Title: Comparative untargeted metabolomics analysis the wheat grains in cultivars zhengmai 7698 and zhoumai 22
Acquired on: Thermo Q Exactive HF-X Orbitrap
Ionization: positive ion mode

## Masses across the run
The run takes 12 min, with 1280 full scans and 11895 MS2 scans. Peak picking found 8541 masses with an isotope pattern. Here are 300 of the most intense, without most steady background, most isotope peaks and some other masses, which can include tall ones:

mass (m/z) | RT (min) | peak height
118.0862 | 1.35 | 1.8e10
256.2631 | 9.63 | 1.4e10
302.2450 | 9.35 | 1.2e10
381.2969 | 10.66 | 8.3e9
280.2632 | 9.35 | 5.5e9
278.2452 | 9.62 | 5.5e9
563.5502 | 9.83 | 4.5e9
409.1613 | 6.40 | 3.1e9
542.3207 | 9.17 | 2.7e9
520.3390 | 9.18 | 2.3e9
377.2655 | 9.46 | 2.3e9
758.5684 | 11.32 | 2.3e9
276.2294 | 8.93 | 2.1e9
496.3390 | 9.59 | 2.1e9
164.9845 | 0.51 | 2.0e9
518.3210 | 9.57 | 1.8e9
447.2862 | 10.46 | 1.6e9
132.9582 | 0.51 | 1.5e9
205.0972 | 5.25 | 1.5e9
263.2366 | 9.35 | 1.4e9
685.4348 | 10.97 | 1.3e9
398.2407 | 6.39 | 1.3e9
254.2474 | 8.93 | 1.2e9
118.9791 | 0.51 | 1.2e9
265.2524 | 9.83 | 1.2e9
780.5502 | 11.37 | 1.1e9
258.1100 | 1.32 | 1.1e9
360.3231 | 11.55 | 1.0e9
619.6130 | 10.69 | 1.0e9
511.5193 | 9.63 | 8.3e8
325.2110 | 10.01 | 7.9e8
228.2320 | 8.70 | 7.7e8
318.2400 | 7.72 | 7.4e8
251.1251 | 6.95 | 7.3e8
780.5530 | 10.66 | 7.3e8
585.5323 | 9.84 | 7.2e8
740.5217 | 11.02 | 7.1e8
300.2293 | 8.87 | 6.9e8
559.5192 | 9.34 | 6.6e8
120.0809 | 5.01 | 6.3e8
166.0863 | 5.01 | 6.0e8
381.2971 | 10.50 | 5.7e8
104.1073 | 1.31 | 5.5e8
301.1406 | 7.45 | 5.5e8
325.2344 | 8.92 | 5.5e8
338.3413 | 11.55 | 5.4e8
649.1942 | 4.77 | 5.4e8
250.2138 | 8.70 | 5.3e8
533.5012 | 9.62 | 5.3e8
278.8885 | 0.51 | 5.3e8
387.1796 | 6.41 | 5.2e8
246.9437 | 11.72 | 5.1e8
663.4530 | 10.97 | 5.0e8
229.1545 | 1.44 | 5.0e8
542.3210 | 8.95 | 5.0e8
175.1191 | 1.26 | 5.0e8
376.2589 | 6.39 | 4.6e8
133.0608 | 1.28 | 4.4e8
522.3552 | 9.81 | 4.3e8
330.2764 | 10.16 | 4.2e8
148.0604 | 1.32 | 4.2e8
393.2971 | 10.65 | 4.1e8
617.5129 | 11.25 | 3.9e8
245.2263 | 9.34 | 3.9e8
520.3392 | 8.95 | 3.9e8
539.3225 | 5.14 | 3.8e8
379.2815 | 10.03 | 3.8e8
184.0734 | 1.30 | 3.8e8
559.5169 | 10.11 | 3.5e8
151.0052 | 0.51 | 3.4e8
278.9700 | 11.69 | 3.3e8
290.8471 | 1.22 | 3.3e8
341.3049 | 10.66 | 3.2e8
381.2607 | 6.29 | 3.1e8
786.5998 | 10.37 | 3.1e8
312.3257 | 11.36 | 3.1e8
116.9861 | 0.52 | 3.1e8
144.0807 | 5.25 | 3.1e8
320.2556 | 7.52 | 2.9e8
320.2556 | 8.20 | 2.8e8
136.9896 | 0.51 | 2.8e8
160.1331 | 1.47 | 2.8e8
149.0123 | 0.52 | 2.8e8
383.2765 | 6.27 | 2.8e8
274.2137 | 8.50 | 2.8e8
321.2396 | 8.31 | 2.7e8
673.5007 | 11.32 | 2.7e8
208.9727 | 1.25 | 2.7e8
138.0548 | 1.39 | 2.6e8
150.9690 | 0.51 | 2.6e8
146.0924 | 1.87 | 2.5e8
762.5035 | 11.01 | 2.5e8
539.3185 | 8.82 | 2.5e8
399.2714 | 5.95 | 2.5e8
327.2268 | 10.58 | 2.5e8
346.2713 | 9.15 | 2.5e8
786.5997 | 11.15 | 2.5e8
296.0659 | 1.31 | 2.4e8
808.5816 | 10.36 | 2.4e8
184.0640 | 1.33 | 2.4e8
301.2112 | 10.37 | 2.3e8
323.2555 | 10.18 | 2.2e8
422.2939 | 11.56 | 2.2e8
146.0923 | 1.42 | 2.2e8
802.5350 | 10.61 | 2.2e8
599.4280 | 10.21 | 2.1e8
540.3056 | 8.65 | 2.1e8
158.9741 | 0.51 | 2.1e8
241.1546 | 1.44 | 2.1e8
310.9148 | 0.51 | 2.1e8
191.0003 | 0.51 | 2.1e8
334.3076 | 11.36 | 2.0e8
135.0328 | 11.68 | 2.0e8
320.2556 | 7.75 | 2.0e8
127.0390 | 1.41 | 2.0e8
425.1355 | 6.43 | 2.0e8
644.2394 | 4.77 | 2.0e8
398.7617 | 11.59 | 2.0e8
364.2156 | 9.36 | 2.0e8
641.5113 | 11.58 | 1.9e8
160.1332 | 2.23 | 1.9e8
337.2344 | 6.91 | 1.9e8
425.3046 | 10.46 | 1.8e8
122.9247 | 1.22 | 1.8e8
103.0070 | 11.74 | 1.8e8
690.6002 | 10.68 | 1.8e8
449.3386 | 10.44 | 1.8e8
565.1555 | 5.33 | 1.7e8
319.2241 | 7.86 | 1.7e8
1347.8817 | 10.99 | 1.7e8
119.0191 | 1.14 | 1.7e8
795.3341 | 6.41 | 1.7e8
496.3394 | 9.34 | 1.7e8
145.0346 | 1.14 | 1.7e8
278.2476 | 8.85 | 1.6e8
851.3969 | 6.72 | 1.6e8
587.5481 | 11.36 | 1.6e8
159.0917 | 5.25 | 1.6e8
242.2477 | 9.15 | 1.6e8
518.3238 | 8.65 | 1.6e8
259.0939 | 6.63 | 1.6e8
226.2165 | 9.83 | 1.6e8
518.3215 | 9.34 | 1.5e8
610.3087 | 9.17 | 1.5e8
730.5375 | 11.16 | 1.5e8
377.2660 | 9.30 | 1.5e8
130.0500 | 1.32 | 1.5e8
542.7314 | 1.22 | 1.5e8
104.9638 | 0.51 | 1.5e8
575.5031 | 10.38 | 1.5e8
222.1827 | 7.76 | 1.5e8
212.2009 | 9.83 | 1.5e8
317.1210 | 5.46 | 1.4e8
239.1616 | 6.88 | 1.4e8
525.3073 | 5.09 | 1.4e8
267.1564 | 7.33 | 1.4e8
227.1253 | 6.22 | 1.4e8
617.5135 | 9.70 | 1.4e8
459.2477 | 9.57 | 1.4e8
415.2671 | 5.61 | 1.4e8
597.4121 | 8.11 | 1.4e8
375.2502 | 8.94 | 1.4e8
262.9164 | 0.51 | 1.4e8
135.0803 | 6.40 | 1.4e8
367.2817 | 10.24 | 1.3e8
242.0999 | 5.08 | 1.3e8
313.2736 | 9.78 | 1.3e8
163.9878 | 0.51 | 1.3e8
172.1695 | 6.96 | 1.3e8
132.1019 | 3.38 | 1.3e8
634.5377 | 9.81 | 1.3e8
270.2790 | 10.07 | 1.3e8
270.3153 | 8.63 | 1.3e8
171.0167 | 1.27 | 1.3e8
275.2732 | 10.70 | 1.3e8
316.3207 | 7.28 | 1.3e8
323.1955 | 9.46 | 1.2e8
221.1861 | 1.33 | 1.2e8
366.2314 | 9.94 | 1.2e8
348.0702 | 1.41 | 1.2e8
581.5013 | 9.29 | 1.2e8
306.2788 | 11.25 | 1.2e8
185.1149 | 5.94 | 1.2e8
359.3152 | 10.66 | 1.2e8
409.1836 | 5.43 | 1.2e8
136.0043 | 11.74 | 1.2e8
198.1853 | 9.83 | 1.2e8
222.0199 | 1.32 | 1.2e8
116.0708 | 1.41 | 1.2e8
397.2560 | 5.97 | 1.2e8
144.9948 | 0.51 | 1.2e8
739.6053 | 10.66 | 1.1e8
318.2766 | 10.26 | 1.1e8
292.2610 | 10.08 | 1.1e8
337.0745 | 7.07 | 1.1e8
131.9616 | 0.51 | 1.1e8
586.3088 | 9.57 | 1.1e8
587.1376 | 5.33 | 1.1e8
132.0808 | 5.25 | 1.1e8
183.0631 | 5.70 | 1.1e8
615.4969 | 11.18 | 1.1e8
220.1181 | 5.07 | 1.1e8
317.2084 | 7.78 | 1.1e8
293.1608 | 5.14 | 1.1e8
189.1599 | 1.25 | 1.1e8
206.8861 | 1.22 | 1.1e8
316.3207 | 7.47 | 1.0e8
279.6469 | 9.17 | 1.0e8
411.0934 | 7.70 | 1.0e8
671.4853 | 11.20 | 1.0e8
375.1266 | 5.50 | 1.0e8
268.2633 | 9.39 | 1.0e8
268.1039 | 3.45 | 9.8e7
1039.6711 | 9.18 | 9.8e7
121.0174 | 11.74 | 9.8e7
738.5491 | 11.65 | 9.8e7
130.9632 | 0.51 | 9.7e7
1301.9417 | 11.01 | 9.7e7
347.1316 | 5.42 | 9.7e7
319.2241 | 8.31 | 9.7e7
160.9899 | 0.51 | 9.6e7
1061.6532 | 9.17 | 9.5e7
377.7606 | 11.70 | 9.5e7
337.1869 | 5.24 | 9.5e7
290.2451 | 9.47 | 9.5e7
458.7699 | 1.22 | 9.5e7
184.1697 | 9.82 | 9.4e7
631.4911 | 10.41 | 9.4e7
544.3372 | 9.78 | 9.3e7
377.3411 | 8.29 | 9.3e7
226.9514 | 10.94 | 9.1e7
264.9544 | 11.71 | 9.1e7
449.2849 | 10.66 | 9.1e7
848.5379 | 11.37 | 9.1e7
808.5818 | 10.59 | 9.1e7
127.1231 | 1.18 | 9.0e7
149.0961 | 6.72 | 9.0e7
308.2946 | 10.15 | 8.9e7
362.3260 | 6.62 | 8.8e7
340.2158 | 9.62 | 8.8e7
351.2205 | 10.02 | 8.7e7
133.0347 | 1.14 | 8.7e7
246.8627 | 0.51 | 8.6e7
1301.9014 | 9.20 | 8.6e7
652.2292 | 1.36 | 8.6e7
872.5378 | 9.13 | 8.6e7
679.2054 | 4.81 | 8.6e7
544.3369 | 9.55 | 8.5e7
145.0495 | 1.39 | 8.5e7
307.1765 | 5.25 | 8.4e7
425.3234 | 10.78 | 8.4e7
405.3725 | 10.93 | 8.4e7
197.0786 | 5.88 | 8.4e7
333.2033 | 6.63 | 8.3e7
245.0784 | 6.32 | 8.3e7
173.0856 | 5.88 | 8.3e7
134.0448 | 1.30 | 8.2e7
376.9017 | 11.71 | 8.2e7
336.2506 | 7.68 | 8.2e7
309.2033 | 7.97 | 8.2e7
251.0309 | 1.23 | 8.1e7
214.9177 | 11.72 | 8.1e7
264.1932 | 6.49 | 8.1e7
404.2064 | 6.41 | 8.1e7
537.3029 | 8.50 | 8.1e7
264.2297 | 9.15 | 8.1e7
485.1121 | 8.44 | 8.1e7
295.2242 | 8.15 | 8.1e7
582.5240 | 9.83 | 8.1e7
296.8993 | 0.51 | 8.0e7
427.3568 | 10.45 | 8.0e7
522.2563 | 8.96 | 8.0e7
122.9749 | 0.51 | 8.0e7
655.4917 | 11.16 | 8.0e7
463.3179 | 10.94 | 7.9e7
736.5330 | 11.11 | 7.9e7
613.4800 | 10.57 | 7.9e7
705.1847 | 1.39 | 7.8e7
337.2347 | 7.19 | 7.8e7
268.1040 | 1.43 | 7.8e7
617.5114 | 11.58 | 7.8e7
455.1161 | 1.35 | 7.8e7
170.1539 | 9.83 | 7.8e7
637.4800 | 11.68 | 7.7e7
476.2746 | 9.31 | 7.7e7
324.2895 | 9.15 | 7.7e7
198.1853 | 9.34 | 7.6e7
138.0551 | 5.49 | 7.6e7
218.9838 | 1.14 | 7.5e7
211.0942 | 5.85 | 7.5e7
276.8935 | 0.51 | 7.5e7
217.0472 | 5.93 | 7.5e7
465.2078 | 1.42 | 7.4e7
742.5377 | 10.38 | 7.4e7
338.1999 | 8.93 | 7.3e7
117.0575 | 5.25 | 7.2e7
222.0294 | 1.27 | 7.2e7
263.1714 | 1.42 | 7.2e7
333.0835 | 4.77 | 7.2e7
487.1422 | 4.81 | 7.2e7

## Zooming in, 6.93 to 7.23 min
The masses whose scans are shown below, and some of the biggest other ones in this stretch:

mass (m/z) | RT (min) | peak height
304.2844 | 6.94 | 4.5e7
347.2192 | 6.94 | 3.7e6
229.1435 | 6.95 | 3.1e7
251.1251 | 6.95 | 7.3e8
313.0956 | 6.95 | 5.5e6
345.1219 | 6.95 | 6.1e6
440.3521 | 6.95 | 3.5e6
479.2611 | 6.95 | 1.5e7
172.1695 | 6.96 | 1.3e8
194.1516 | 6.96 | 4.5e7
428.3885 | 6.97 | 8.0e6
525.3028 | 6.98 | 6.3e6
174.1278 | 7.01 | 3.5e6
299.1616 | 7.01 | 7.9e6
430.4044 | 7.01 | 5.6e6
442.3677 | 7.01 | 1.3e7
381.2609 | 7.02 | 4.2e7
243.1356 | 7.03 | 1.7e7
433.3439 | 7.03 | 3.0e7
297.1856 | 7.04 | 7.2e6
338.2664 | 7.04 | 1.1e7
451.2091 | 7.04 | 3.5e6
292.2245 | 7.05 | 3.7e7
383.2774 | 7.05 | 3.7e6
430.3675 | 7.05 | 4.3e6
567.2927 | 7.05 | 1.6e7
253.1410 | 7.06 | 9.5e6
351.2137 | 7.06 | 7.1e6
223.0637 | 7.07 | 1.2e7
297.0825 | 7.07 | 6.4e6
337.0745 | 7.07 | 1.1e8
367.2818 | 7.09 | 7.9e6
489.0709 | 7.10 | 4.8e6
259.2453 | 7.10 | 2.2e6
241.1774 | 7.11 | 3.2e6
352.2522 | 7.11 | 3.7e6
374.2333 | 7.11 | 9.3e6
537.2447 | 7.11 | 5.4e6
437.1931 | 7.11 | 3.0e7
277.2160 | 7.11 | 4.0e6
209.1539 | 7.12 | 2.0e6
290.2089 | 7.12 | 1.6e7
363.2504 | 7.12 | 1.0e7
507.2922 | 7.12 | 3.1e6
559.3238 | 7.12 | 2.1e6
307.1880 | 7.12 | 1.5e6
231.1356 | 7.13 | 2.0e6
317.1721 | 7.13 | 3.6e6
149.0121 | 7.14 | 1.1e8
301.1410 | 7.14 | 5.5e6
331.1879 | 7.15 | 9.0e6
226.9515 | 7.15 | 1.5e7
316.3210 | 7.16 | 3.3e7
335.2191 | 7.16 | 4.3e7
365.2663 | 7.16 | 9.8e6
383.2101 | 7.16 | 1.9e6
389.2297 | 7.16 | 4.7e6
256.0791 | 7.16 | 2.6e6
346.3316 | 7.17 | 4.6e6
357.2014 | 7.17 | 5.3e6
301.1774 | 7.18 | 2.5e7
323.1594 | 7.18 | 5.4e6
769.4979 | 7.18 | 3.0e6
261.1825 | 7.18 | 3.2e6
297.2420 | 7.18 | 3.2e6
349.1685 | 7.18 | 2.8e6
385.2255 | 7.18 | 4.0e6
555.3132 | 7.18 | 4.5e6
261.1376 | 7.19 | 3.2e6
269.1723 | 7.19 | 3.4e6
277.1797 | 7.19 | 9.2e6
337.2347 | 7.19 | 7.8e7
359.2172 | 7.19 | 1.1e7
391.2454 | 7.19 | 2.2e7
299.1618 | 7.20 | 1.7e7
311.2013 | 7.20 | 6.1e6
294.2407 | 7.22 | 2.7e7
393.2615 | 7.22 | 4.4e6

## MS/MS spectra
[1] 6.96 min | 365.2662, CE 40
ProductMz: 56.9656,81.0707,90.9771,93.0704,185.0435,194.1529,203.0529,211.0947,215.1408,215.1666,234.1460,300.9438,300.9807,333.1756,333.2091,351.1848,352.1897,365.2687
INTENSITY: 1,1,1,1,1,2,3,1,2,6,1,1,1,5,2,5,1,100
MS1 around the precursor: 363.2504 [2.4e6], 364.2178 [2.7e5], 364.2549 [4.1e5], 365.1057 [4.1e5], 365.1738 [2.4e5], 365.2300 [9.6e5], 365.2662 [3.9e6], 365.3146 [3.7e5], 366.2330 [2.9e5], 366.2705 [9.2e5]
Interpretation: Small ions: 93.0704 C7H9+, 81.0707 C6H9+. Formula: undetermined. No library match.

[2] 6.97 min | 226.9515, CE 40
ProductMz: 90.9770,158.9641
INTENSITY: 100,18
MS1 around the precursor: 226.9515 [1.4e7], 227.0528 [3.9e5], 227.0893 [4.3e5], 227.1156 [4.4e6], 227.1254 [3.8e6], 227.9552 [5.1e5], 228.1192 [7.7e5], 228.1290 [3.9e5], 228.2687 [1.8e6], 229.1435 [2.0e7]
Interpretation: Likely salt cluster ion. A better scan would help confirm this. Confidence 0.95.

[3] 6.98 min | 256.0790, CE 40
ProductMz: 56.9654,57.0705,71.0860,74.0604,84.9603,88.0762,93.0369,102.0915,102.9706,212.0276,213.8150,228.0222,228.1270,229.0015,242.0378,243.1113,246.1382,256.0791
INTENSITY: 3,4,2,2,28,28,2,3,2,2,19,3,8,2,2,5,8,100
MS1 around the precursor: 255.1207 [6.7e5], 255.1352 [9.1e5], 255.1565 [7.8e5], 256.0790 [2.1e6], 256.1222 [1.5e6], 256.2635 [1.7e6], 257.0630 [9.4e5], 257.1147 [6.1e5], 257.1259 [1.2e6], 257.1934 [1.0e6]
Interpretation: Small ions: 102.0915 C5H12NO+, 88.0762 C4H10NO+, 74.0604 C3H8NO+, 71.0860 C5H11+, 57.0705 C4H9+. Formula: undetermined. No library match. The spectrum may be mixed.

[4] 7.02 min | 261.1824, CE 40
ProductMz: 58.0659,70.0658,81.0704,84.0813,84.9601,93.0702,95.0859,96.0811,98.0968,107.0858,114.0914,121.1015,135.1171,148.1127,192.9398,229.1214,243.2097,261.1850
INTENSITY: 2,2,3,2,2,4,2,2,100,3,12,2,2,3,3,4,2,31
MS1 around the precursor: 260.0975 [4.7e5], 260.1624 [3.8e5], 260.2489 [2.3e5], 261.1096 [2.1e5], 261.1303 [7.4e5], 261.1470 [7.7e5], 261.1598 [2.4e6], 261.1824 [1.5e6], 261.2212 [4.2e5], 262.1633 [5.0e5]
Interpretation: Small ions: 98.0968 C6H12N+. Formula: undetermined. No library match. The spectrum may be mixed.

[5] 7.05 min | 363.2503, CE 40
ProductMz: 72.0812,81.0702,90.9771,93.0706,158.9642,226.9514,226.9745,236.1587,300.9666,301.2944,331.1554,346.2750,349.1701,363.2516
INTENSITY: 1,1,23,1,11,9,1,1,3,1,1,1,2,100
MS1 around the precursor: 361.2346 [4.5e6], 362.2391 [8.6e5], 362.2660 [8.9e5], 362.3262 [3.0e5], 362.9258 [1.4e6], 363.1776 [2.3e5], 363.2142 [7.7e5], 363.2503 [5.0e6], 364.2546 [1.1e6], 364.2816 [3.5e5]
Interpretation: Ion formula C20H36NaO4+; adduct and structure open. This ion alone may not settle the call.

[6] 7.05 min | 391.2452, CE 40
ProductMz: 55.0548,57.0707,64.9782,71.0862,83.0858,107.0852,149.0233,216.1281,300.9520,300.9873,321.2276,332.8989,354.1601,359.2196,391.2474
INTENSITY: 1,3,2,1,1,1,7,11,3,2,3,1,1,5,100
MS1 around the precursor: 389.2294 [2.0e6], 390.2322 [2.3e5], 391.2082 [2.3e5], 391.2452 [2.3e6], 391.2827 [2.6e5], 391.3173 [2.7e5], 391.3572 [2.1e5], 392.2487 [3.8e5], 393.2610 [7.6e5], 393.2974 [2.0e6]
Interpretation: Ion formula probably C21H36NaO5+. A better scan would help confirm this.

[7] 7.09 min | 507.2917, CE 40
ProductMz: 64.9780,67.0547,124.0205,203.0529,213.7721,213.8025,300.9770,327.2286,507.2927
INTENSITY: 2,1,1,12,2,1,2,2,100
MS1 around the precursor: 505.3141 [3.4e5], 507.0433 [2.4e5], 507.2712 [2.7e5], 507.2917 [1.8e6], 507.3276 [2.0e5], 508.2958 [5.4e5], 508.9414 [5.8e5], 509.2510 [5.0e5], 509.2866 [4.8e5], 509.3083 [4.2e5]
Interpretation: Likely formula C26H44O8 ([M+Na]+, ion C26H44NaO8+). Confidence 0.94. Class: Prenol lipids.
Assigned peaks:
  m/z 67.0547 C5H7+
  m/z 203.0529 C6H12NaO6+
  m/z 327.2286 C20H32NaO2+
  m/z 507.2927 C26H44NaO8+ (precursor)

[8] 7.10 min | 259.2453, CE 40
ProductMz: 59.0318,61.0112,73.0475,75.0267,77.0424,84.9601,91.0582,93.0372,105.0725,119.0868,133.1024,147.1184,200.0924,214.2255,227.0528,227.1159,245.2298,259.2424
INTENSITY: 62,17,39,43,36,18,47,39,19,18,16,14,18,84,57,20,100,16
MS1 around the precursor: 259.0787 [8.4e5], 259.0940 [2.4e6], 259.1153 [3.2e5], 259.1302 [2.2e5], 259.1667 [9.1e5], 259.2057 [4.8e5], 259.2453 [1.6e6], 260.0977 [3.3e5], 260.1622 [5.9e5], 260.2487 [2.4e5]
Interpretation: Mass differences fit CH3NO to 214.2255. Formula: undetermined. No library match. The spectrum may be mixed.

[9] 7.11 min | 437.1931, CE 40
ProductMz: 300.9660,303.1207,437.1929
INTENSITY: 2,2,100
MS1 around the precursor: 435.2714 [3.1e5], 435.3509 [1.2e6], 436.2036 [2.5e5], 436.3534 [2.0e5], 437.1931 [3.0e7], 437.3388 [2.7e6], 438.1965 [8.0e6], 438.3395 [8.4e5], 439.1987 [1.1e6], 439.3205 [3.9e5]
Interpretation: Ion formula probably C24H30NaO6+. A better scan would help confirm this. Confidence 0.83.
Candidates for C24H30O6 [M+Na]+, with the chance of each:
  0.06 CCc1ccc(C2OC3COC(c4ccc(CC)cc4)OC3C(C(O)CO)O2)cc1
  0.03 Eplerenone, COC(=O)C1CC2=CC(=O)CCC2(C)C23OC2CC2(C)C(CCC24CCC(=O)O4)C13
  0.03 Dimethyldibenzylidene sorbitol, Cc1ccc(C2OC3COC(c4ccc(C)c(C)c4)OC3C(C(O)CO)O2)cc1C
  0.88 other
Assigned peaks:
  m/z 303.1207 C15H20NaO5+
  m/z 437.1929 C24H30NaO6+ (precursor)

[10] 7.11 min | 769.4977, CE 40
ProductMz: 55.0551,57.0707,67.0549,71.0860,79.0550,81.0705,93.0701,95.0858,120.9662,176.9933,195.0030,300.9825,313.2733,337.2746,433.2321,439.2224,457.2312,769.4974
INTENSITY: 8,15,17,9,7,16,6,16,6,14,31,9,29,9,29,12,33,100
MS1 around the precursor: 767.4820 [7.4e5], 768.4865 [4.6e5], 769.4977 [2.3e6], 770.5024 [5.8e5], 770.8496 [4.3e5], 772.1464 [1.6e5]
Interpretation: Small ions: 95.0858 C7H11+, 93.0701 C7H9+, 81.0705 C6H9+, 79.0550 C6H7+, 71.0860 C5H11+, 67.0549 C5H7+, 57.0707 C4H9+, 55.0551 C4H7+. Formula: undetermined. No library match.

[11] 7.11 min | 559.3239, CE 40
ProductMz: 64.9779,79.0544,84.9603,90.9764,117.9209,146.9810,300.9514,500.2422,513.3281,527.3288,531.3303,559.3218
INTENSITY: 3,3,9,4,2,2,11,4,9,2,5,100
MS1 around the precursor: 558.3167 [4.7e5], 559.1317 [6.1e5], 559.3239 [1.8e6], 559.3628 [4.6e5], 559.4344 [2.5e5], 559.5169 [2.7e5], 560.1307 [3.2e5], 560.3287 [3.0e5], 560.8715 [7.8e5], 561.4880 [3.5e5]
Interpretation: Mass differences fit CO to 531.3303. Small ions: 79.0544 C6H7+. Formula: undetermined. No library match.

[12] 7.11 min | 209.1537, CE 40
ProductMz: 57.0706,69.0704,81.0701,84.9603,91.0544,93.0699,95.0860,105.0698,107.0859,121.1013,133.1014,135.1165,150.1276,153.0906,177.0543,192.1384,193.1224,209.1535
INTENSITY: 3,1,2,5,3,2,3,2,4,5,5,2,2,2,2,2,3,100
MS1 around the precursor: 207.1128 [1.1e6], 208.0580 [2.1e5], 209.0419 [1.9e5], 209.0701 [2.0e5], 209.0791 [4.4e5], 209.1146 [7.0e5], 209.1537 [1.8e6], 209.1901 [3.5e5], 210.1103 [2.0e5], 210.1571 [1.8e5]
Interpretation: Ion formula C13H21O2+; adduct and structure open. Confidence 1.00. The spectrum may be mixed.
Candidates for C13H22O3 [M+H-H2O]+, with the chance of each:
  0.14 Methyl dihydrojasmonate, CCCCCC1C(=O)CCC1CC(=O)OC
  0.86 other
Assigned peaks:
  m/z 57.0706 C4H9+
  m/z 69.0704 C5H9+
  m/z 81.0701 C6H9+
  m/z 91.0544 C7H7+
  m/z 93.0699 C7H9+
  m/z 95.0860 C7H11+
  m/z 105.0698 C8H9+
  m/z 107.0859 C8H11+
  m/z 121.1013 C9H13+ loss of C4H8O2
  m/z 133.1014 C10H13+ loss of C3H8O2
  m/z 135.1165 C10H15+ loss of C3H6O2
  m/z 153.0906 C9H13O2+ loss of C4H8
  m/z 193.1224 C12H17O2+ loss of CH4
  m/z 209.1535 C13H21O2+ (precursor)

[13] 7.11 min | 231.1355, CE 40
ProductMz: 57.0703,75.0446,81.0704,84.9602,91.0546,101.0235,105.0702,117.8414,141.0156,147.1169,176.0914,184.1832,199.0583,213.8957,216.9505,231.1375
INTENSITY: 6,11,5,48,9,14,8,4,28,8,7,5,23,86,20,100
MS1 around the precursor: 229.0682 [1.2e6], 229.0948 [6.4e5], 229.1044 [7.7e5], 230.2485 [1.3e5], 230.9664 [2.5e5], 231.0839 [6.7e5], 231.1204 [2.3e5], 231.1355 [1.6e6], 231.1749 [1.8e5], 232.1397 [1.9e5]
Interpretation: Ion formula C13H20NaO2+; adduct and structure open. This ion alone may not settle the call. Much of the strong signal is not assigned to this ion.

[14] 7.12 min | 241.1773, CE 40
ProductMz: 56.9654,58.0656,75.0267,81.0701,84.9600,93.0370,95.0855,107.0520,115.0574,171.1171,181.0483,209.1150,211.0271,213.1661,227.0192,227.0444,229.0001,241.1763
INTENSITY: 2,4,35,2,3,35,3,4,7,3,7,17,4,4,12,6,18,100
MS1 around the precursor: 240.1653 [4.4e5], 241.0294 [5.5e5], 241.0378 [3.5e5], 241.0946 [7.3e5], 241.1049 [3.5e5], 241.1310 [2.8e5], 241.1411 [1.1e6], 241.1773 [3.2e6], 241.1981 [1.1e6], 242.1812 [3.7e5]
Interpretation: Formula: undetermined. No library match. The spectrum may be mixed.

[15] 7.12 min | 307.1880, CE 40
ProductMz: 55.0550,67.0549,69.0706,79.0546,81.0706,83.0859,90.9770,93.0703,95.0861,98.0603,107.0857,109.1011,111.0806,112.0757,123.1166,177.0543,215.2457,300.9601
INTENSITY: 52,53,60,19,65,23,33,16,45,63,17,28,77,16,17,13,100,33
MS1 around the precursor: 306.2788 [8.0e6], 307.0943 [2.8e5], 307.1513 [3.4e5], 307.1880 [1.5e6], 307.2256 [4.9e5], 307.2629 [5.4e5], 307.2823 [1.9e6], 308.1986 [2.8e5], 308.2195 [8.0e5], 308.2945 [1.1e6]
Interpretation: Ion formula probably C16H28NaO4+. A better scan would help confirm this. Confidence 0.76. The spectrum may be mixed.
Assigned peaks:
  m/z 55.0550 C4H7+
  m/z 67.0549 C5H7+
  m/z 69.0706 C5H9+
  m/z 79.0546 C6H7+
  m/z 81.0706 C6H9+
  m/z 83.0859 C6H11+
  m/z 93.0703 C7H9+
  m/z 95.0861 C7H11+
  m/z 107.0857 C8H11+
  m/z 109.1011 C8H13+
  m/z 111.0806 C7H11O+
  m/z 123.1166 C9H15+

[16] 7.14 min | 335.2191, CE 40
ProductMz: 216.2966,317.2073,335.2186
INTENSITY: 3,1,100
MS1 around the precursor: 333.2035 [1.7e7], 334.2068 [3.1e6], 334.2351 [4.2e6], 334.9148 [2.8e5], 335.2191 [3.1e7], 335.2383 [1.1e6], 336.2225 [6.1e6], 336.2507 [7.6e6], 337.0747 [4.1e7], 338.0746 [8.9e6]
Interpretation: Ion formula probably C18H32NaO4+. A better scan would help confirm this.

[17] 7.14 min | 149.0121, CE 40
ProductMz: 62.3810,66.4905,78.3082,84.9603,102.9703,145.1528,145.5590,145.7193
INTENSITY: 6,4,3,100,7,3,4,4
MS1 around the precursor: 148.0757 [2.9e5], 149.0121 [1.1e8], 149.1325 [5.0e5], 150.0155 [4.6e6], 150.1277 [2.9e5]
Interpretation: Reads as calcium adduct ion (CaC3H9O4+). A better scan would help confirm this. Confidence 0.94.

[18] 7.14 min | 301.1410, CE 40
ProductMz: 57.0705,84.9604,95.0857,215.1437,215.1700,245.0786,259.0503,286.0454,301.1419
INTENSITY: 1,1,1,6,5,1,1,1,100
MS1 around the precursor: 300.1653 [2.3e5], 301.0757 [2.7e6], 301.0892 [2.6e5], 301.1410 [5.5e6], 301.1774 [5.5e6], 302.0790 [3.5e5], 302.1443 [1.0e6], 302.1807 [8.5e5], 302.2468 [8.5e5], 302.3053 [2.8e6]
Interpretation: Tentatively Dibutyl phthalate, CCCCOC(=O)c1ccccc1C(=O)OCCCC or a related isomer (C16H22O4, [M+Na]+). Confidence 0.61. The spectrum may be mixed.
Assigned peaks:
  m/z 57.0705 C4H9+
  m/z 95.0857 C7H11+
  m/z 215.1437 C15H19O+ loss of CH3NaO3
  m/z 245.0786 C12H14NaO4+ loss of C4H8
  m/z 301.1419 C16H22NaO4+ (precursor)

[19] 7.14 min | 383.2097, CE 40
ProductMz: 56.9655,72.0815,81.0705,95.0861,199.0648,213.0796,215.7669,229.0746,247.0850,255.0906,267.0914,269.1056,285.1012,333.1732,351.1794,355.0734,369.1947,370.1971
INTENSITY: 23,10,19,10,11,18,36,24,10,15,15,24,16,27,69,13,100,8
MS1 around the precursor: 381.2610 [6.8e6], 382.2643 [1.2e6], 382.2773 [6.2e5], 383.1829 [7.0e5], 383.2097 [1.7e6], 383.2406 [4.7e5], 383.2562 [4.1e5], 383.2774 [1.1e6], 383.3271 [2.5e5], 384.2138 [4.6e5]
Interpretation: Small ions: 95.0861 C7H11+, 81.0705 C6H9+, 72.0815 C4H10N+. Formula: undetermined. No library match. The spectrum may be mixed.

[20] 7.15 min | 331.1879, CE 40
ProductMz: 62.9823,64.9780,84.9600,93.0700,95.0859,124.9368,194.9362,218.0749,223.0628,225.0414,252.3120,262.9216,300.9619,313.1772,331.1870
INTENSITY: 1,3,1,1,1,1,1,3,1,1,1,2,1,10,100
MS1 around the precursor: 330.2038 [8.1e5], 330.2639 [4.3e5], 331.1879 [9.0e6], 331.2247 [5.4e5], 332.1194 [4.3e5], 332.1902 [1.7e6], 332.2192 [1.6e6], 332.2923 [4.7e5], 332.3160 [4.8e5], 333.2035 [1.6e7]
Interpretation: Ion formula probably C18H28NaO4+.

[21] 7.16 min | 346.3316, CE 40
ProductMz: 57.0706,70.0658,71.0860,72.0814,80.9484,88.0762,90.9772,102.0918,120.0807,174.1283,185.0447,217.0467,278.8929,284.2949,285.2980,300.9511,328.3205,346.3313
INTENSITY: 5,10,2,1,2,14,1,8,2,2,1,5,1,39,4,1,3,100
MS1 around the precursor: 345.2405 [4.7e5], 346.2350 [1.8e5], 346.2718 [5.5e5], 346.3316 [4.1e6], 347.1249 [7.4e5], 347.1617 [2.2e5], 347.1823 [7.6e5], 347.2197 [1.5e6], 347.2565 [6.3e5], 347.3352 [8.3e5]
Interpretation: Tentatively 2-[2-(2-hydroxyethoxy)ethyl-tetradecylamino]ethanol, CCCCCCCCCCCCCCN(CCO)CCOCCO or a related isomer (C20H43NO3, [M+H]+). Confidence 0.52.
Assigned peaks:
  m/z 57.0706 C4H9+
  m/z 70.0658 C4H8N+
  m/z 71.0860 C5H11+
  m/z 88.0762 C4H10NO+
  m/z 102.0918 C5H12NO+
  m/z 284.2949 C18H38NO+ loss of C2H6O2
  m/z 328.3205 C20H42NO2+ loss of H2O
  m/z 346.3313 C20H44NO3+ (precursor)

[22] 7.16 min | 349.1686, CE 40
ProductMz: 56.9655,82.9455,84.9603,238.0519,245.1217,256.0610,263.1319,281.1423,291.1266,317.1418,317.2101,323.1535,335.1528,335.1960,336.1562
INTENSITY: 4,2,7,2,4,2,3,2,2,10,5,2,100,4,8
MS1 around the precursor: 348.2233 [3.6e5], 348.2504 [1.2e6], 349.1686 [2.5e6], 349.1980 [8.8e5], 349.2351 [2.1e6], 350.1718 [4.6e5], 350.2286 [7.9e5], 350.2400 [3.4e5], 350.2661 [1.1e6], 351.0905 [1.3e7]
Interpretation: Tentative formulas, best first: C18H26N2O3P+ 0.11. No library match. The spectrum may be mixed.

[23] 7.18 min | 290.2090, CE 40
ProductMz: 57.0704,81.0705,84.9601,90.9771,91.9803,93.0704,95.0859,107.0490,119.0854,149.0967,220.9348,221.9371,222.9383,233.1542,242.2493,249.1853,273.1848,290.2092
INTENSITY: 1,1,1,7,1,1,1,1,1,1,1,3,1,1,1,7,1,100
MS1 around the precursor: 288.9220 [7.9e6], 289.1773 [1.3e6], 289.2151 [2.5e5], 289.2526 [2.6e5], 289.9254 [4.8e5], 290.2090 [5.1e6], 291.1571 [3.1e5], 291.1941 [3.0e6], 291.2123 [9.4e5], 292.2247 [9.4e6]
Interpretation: Small ions: 95.0859 C7H11+, 93.0704 C7H9+, 81.0705 C6H9+, 57.0704 C4H9+. Formula: undetermined. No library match.

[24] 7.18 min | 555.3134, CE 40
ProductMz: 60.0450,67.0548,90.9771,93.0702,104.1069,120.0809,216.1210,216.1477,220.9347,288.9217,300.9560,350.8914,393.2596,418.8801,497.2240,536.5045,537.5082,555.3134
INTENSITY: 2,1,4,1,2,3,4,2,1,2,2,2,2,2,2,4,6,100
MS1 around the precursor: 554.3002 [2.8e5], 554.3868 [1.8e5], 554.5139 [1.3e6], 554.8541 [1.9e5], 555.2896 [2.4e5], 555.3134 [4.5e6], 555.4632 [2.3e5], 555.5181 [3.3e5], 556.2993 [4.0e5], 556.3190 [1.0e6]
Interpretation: Small ions: 120.0809 C8H10N+, 104.1069 C5H14NO+, 93.0702 C7H9+, 67.0548 C5H7+, 60.0450 C2H6NO+. Often a marker: 120.0809 (phenylalanine immonium), 104.1069 (choline); isomers are possible. Formula: undetermined. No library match.

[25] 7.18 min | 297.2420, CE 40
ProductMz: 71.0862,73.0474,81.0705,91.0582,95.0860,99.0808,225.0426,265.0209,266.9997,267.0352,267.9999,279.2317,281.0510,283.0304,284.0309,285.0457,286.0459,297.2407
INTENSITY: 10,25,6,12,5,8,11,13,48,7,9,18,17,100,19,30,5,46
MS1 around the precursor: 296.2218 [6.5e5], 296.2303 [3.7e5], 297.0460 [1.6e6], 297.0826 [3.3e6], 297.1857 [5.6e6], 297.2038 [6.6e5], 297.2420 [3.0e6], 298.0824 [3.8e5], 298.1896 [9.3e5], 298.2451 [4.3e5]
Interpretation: Ion formula C18H33O3+; adduct and structure open. A better scan would help confirm this. The spectrum may be mixed.

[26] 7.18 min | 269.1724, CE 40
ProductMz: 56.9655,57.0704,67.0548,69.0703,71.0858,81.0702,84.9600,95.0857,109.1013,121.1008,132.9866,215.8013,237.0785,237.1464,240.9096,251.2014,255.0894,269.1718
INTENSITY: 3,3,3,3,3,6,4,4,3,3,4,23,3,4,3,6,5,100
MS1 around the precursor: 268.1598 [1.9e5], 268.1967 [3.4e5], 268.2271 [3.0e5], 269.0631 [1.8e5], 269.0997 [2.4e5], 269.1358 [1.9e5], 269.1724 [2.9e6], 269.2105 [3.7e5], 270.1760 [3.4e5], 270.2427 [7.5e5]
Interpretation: Mass differences fit CH4O to 237.1464. Small ions: 121.1008 C9H13+, 71.0858 C5H11+, 69.0703 C5H9+, 67.0548 C5H7+, 57.0704 C4H9+. Formula: undetermined. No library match.

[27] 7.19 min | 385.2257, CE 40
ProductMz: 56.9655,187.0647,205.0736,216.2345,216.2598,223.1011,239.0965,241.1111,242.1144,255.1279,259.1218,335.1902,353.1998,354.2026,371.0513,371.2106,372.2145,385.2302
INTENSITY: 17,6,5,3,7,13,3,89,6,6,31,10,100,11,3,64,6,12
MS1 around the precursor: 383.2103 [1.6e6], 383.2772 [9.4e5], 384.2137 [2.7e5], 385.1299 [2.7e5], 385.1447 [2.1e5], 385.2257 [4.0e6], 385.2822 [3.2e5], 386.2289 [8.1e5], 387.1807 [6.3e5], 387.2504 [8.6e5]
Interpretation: Mass differences fit CH4O to 353.1998. Tentative formulas, best first: C17H39O5P2+ 0.12. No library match.

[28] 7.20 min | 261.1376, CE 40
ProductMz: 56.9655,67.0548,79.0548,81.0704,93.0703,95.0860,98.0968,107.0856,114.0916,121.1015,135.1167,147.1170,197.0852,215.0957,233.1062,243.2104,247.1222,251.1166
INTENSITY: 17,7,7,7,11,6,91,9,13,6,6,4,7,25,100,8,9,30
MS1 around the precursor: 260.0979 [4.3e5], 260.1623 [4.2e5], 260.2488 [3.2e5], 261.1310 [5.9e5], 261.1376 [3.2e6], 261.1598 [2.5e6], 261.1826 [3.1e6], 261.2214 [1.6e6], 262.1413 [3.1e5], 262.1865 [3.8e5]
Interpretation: Mass differences fit C2H4 to 233.1062. Small ions: 135.1167 C10H15+, 121.1015 C9H13+, 114.0916 C6H12NO+, 107.0856 C8H11+, 98.0968 C6H12N+, 95.0860 C7H11+, 93.0703 C7H9+, 81.0704 C6H9+, 79.0548 C6H7+, 67.0548 C5H7+. Formula: undetermined. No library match. The spectrum may be mixed.

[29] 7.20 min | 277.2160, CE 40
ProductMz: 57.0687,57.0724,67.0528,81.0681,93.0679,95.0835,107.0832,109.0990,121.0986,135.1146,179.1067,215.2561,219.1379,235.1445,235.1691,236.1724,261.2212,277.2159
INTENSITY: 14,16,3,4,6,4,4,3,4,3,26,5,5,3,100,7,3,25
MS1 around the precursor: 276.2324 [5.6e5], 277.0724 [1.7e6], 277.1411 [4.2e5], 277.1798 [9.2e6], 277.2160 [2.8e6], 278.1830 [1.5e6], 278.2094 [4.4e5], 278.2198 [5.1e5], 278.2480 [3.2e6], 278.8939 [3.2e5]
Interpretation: Tentatively the lipid FA 18:3;O (C18H30O3, [M+H-H2O]+). A better scan would help confirm this. Confidence 0.67. The spectrum may be mixed.
Assigned peaks:
  m/z 179.1067 C11H15O2+ loss of C7H14
  m/z 219.1379 C14H19O2+ loss of C4H10
  m/z 235.1691 C15H23O2+ loss of C3H6
  m/z 277.2159 C18H29O2+ (precursor)

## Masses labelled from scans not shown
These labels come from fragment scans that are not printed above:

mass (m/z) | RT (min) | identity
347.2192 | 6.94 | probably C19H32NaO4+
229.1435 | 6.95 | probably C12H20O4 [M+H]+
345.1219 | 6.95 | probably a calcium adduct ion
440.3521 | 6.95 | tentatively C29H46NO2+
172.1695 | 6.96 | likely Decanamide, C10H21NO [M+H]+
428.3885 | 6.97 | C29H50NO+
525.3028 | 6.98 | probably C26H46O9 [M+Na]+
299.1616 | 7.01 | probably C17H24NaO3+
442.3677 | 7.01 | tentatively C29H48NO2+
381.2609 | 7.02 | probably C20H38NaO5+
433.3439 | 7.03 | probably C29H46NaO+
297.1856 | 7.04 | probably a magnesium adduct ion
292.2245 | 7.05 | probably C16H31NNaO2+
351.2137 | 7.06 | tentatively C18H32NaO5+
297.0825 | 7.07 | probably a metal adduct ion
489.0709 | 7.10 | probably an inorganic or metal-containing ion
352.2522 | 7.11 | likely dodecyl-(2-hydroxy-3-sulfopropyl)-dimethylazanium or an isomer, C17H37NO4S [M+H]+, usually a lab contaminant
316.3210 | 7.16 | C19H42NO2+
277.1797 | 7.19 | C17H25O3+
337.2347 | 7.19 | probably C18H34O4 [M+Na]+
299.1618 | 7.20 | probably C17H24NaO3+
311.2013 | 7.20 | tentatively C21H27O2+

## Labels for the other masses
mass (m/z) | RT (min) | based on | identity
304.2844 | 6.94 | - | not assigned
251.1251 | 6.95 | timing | probably [M+Na]+ of the molecule that gives 229.1435 (C12H20O4)
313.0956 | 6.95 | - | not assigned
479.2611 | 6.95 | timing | probably [2M+Na]+ of the molecule that gives 229.1435 (C12H20O4)
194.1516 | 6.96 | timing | probably [M+Na]+ of the molecule that gives 172.1695 (likely Decanamide)
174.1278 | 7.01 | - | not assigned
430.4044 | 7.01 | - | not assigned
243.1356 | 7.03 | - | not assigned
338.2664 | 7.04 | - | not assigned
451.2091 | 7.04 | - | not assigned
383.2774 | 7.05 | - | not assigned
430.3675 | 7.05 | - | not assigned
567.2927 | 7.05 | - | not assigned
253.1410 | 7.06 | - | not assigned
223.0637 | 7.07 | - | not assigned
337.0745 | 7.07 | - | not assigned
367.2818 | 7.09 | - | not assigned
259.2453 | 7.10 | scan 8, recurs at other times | not assigned (perhaps background, or a peak's tail)
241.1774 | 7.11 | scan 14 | not assigned
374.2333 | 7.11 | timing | probably [M+Na]+ of the molecule that gives 352.2522 (C17H37NO4S), usually a lab contaminant
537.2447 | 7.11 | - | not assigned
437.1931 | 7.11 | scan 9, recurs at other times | tentatively C24H30NaO6+ (perhaps background, or a peak's tail)
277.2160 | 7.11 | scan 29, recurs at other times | tentatively FA 18:3;O, C18H30O3 [M+H-H2O]+ (the spectrum may be mixed) (perhaps background, or a peak's tail)
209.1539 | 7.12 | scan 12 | C13H21O2+ (the spectrum may be mixed)
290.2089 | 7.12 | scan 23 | not assigned
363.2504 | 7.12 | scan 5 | probably C20H36NaO4+
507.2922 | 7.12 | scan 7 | probably C26H44O8 [M+Na]+
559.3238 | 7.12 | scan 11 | not assigned
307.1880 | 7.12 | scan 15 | tentatively C16H28NaO4+ (the spectrum may be mixed)
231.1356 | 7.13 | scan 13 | probably C13H20NaO2+ (the spectrum may be mixed)
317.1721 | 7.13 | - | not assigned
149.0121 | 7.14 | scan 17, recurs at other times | probably a calcium adduct ion (perhaps background, or a peak's tail)
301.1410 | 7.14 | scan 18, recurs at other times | tentatively Dibutyl phthalate or an isomer, C16H22O4 [M+Na]+ (the spectrum may be mixed), usually a lab contaminant (perhaps background, or a peak's tail)
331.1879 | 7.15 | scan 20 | tentatively C18H28NaO4+
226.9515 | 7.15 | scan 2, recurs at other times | probably a salt cluster ion (perhaps background, or a peak's tail)
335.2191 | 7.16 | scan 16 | tentatively C18H32NaO4+
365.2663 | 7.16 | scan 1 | not assigned
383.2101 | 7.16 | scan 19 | not assigned
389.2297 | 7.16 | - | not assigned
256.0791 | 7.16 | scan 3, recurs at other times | not assigned (perhaps background, or a peak's tail)
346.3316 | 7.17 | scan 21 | tentatively 2-[2-(2-hydroxyethoxy)ethyl-tetradecylamino]ethanol or an isomer, C20H43NO3 [M+H]+, usually a lab contaminant
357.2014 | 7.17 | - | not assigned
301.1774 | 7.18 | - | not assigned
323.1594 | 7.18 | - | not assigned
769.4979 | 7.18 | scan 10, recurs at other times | not assigned (perhaps background, or a peak's tail)
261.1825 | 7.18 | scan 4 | not assigned
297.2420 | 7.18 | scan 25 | probably C18H33O3+ (the spectrum may be mixed)
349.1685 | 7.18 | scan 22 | not assigned
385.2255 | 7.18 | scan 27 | not assigned
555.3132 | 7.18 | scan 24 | not assigned
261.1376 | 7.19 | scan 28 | not assigned
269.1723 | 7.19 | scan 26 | not assigned
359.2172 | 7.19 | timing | probably [M+2Na-H]+ of the molecule that gives 337.2347 (C18H34O4)
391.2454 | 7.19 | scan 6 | tentatively C21H36NaO5+
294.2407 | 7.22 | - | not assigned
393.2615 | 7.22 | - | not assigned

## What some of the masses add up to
- At 6.95 min, 3 masses probably come from one molecule, C12H20O4: 229.1435 [M+H]+, 251.1251 [M+Na]+ and 479.2611 [2M+Na]+.
- At 6.96 min, 2 masses probably come from one molecule, likely Decanamide (C10H21NO): 172.1695 [M+H]+ and 194.1516 [M+Na]+.
- At 7.11 min, 2 masses probably come from one molecule, likely dodecyl-(2-hydroxy-3-sulfopropyl)-dimethylazanium or an isomer (C17H37NO4S), usually a lab contaminant: 352.2522 [M+H]+ and 374.2333 [M+Na]+.
- At 7.19 min, 2 masses probably come from one molecule, C18H34O4: 337.2347 [M+Na]+ and 359.2172 [M+2Na-H]+.